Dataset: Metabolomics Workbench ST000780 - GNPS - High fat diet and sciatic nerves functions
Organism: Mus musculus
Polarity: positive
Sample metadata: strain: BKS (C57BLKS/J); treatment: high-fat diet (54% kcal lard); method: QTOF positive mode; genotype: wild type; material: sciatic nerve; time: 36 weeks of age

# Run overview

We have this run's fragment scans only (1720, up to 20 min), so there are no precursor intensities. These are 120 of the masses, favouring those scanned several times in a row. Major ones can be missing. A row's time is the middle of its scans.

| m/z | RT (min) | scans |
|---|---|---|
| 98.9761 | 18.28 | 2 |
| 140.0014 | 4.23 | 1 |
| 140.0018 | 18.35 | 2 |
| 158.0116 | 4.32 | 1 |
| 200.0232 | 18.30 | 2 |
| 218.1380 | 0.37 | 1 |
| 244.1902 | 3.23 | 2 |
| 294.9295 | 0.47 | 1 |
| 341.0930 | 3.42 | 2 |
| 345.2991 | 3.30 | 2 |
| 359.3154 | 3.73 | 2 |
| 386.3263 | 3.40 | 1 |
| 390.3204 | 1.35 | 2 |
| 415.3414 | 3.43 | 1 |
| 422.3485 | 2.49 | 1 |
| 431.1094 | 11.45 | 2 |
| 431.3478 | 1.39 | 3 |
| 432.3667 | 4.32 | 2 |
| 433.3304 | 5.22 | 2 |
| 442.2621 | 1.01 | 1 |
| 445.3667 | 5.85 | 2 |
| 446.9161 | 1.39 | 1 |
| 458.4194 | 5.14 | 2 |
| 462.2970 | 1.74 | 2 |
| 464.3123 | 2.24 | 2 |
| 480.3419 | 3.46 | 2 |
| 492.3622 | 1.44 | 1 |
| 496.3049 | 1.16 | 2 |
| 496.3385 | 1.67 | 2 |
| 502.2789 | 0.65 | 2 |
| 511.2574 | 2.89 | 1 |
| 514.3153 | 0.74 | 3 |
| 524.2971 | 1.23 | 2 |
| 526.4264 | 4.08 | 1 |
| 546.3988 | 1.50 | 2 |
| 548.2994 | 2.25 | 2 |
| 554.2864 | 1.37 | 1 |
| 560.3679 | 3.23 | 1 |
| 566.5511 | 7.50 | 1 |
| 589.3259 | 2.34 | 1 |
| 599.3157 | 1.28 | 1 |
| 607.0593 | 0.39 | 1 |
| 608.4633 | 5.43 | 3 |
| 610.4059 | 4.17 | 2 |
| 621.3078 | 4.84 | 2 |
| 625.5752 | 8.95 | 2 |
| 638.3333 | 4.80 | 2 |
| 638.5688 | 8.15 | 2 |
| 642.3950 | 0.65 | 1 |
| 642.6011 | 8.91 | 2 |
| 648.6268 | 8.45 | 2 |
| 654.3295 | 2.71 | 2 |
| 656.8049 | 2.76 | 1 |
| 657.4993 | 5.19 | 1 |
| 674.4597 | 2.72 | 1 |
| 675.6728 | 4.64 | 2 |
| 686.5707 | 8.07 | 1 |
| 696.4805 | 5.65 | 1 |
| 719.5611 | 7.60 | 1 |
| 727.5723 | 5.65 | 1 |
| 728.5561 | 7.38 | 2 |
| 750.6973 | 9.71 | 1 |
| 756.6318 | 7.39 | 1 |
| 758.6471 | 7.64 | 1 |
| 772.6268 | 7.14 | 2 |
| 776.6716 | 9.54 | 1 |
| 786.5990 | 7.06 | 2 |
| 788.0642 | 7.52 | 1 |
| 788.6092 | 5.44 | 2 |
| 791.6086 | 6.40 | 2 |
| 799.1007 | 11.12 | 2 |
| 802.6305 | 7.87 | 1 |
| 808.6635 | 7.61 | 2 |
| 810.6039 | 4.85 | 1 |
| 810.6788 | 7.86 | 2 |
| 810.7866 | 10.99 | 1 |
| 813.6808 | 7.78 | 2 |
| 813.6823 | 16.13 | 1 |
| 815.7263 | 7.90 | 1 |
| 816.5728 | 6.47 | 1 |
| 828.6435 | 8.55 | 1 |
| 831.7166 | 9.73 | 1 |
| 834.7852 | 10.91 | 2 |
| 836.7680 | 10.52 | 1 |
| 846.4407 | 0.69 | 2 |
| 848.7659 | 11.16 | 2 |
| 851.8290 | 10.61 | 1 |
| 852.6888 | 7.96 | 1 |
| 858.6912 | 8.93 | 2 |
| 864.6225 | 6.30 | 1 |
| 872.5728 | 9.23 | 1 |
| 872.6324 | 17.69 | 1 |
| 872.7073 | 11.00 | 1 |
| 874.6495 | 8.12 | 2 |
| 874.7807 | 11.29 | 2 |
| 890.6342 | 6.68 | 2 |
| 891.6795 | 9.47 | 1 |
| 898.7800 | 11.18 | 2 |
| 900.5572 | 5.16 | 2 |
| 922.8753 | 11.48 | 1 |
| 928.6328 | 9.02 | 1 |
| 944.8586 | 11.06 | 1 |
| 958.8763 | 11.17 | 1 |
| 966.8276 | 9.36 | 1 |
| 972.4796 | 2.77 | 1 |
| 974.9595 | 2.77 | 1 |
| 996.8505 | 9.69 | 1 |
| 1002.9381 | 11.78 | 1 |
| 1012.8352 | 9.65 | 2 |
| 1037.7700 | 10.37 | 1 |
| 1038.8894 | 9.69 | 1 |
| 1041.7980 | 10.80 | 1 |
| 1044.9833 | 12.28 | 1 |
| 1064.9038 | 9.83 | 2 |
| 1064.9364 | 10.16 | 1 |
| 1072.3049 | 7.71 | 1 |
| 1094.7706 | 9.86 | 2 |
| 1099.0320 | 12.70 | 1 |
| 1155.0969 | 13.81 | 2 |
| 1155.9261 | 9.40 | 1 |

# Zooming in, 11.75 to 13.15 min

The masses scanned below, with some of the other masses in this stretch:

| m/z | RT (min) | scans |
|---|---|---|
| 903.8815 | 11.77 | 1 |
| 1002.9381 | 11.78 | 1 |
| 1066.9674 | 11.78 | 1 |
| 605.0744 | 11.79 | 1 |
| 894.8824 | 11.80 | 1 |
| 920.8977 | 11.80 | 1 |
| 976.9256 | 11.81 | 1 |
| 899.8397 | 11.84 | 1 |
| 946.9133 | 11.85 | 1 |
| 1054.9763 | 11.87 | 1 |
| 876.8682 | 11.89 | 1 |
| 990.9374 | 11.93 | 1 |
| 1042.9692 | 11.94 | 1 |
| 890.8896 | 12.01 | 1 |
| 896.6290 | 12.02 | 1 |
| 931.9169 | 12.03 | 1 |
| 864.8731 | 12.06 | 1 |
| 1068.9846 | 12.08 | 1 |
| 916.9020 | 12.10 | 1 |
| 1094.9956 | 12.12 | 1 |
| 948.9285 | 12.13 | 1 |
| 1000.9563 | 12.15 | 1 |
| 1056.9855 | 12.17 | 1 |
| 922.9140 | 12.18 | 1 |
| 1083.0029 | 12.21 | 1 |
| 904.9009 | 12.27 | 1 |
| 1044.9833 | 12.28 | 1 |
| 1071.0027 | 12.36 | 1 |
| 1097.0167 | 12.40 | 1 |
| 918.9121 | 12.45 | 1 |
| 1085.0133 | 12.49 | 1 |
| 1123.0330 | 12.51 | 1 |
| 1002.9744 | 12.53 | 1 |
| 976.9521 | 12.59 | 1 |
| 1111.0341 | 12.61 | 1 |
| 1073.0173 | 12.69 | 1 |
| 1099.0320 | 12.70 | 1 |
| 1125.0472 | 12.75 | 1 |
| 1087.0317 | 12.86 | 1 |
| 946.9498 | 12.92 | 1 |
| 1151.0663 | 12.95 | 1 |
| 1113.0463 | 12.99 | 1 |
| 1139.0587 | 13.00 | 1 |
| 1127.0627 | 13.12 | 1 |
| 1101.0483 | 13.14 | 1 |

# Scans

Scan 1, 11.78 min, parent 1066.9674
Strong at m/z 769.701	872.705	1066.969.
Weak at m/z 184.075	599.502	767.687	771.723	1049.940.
Best ion formula, uncertain: C69H128NO6+.

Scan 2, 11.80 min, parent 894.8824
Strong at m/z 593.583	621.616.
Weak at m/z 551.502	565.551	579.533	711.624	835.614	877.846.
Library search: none. No formula scored well.

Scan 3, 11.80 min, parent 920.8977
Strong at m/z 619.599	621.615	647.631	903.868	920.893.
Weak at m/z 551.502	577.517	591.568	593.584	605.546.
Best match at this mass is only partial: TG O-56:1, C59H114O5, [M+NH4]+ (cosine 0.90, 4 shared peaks). No formula scored well.

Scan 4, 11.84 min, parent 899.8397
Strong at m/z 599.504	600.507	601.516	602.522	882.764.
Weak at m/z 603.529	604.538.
The ion is C57H112NaO5+. Another ion of the same compound would help confirm this.

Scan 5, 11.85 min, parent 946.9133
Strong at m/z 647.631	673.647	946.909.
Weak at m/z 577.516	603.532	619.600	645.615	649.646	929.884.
C61H120NO5+; most likely C61H116O5 as [M+NH4]+. No structure assigned. Confidence 0.98. Likely class: Glycerolipids.
Fragment ions:
  946.909 = C61H120NO5+ (precursor)
  673.647 = C45H85O3+
  647.631 = C43H83O3+
  619.600 = C41H79O3+

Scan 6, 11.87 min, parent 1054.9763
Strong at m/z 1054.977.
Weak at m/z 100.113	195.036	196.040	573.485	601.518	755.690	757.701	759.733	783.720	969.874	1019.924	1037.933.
The ion is C68H128NO6+. Confidence 0.91.
Fragment ions:
  1054.977 = C68H128NO6+ (precursor)
  783.720 = C52H95O4+
  755.690 = C50H91O4+
  601.518 = C39H69O4+

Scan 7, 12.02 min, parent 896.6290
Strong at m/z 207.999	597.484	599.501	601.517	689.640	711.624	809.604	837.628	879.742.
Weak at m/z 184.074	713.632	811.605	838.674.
A weak lead: PS 42:1, C48H92NO10P, [M+Na]+. Confidence 0.59.
Fragment ions:
  207.999 = C3H8NNaO6P+

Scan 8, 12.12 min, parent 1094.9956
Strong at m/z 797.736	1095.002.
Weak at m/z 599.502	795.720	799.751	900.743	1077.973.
Best ion formula, uncertain: C71H132NO6+.
Fragment ions:
  1095.002 = C71H132NO6+ (precursor)
  799.751 = C53H99O4+
  797.736 = C53H97O4+
  795.720 = C53H95O4+

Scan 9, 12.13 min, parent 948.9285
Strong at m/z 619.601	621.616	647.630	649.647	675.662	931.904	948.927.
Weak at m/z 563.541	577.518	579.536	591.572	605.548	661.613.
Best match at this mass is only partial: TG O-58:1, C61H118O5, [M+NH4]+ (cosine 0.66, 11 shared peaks). No formula scored well. Mass differences fit NH3 to 931.904.

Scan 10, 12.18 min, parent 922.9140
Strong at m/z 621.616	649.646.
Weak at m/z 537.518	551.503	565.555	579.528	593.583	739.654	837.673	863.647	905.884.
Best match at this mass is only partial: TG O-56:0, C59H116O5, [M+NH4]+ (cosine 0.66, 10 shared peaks). No formula scored well.

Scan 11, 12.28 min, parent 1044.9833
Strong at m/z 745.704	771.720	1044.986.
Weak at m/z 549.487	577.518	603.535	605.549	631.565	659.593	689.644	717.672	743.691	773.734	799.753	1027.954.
The ion is C67H130NO6+.

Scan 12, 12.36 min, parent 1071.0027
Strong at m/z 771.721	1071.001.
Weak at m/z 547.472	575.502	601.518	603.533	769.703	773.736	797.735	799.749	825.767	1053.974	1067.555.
Best ion formula, uncertain: C69H132NO6+.
Fragment ions:
  1071.001 = C69H132NO6+ (precursor)
  1053.974 = C69H129O6+ (loss of NH3)
  825.767 = C55H101O4+
  797.735 = C53H97O4+
  773.736 = C51H97O4+
  771.721 = C51H95O4+
  603.533 = C39H71O4+
  601.518 = C39H69O4+

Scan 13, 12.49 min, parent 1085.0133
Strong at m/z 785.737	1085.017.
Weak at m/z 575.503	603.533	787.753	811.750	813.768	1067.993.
Best ion formula, uncertain: C70H134NO6+.
Fragment ions:
  1085.017 = C70H134NO6+ (precursor)
  1067.993 = C70H131O6+ (loss of NH3)
  813.768 = C54H101O4+
  787.753 = C52H99O4+
  785.737 = C52H97O4+
  603.533 = C39H71O4+

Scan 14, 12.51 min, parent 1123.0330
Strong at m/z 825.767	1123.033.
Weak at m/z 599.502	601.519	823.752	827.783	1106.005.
Best ion formula, uncertain: C73H136NO6+.
Fragment ions:
  1123.033 = C73H136NO6+ (precursor)
  827.783 = C55H103O4+
  825.767 = C55H101O4+
  823.752 = C55H99O4+

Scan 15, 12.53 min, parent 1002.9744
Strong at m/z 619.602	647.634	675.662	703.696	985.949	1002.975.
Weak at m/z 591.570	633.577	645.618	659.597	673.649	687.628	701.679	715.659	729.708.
The ion is C65H128NO5+. Confidence 0.93.
Fragment ions:
  1002.975 = C65H128NO5+ (precursor)
  985.949 = C65H125O5+ (loss of NH3)
  703.696 = C47H91O3+
  701.679 = C47H89O3+
  673.649 = C45H85O3+
  647.634 = C43H83O3+
  645.618 = C43H81O3+
  619.602 = C41H79O3+
  591.570 = C39H75O3+

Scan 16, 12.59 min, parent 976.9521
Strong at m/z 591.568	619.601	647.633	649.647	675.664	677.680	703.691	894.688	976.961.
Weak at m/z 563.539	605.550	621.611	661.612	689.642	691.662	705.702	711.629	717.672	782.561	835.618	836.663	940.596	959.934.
Best ion formula, uncertain: C63H126NO5+.
Fragment ions:
  976.961 = C63H126NO5+ (precursor)
  959.934 = C63H123O5+ (loss of NH3)
  691.662 = C45H87O4+
  677.680 = C45H89O3+
  675.664 = C45H87O3+
  649.647 = C43H85O3+
  647.633 = C43H83O3+
  619.601 = C41H79O3+
  563.539 = C37H71O3+

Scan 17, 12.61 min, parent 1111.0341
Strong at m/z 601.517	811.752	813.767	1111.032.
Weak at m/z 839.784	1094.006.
Best ion formula, uncertain: C72H136NO6+.
Fragment ions:
  1111.032 = C72H136NO6+ (precursor)
  1094.006 = C72H133O6+ (loss of NH3)
  839.784 = C56H103O4+
  813.767 = C54H101O4+
  811.752 = C54H99O4+

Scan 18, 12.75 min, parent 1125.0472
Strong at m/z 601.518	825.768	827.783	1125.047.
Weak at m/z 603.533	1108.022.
Best ion formula, uncertain: C73H138NO6+.
Fragment ions:
  1125.047 = C73H138NO6+ (precursor)
  1108.022 = C73H135O6+ (loss of NH3)
  827.783 = C55H103O4+
  825.768 = C55H101O4+

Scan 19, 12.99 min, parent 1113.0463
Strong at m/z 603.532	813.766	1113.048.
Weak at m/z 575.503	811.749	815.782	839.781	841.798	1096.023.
The ion is C72H138NO6+. A better scan would help confirm this.

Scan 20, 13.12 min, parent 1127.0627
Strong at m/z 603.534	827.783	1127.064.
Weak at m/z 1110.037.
Best ion formula, uncertain: C73H140NO6+.
Fragment ions:
  1127.064 = C73H140NO6+ (precursor)
  1110.037 = C73H137O6+ (loss of NH3)
  827.783 = C55H103O4+

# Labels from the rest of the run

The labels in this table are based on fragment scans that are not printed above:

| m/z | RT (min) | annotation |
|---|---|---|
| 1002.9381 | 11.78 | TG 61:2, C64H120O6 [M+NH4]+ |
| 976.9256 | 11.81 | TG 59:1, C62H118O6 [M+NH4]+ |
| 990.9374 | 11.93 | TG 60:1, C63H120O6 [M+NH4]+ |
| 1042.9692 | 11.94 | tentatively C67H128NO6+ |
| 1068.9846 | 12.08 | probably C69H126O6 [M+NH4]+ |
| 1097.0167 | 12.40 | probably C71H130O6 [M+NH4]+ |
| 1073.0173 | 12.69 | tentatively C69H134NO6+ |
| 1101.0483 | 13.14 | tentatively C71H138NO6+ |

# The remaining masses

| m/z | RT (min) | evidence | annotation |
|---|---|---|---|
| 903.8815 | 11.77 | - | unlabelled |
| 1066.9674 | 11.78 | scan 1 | tentatively C69H128NO6+ |
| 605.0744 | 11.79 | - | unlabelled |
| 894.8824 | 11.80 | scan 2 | unlabelled |
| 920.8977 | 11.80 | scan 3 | unlabelled |
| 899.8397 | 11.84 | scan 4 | probably C57H112NaO5+ |
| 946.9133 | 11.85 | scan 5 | probably C61H116O5 [M+NH4]+ |
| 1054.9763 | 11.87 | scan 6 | C68H128NO6+ |
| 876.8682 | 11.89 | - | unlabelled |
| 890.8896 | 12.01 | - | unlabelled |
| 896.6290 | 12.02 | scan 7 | tentatively PS 42:1, C48H92NO10P [M+Na]+ |
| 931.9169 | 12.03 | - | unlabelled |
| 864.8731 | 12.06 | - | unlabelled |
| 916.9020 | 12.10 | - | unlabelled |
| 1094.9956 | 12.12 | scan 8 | tentatively C71H132NO6+ |
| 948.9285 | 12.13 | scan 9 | unlabelled |
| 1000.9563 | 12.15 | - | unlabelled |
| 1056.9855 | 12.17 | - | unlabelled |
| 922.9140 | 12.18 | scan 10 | unlabelled |
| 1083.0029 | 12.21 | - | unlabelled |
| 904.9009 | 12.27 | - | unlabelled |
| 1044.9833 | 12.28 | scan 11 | probably C67H130NO6+ |
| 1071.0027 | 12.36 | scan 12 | tentatively C69H132NO6+ |
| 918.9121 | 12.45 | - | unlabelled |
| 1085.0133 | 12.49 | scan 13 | tentatively C70H134NO6+ |
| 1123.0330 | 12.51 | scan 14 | tentatively C73H136NO6+ |
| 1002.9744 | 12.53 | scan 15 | C65H128NO5+ |
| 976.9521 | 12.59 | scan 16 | tentatively C63H126NO5+ |
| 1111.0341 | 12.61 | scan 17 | tentatively C72H136NO6+ |
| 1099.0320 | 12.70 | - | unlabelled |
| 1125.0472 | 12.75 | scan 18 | tentatively C73H138NO6+ |
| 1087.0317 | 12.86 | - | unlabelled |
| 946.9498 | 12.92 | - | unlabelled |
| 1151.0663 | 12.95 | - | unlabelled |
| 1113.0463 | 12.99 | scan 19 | probably C72H138NO6+ |
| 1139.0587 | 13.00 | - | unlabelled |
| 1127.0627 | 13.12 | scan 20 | tentatively C73H140NO6+ |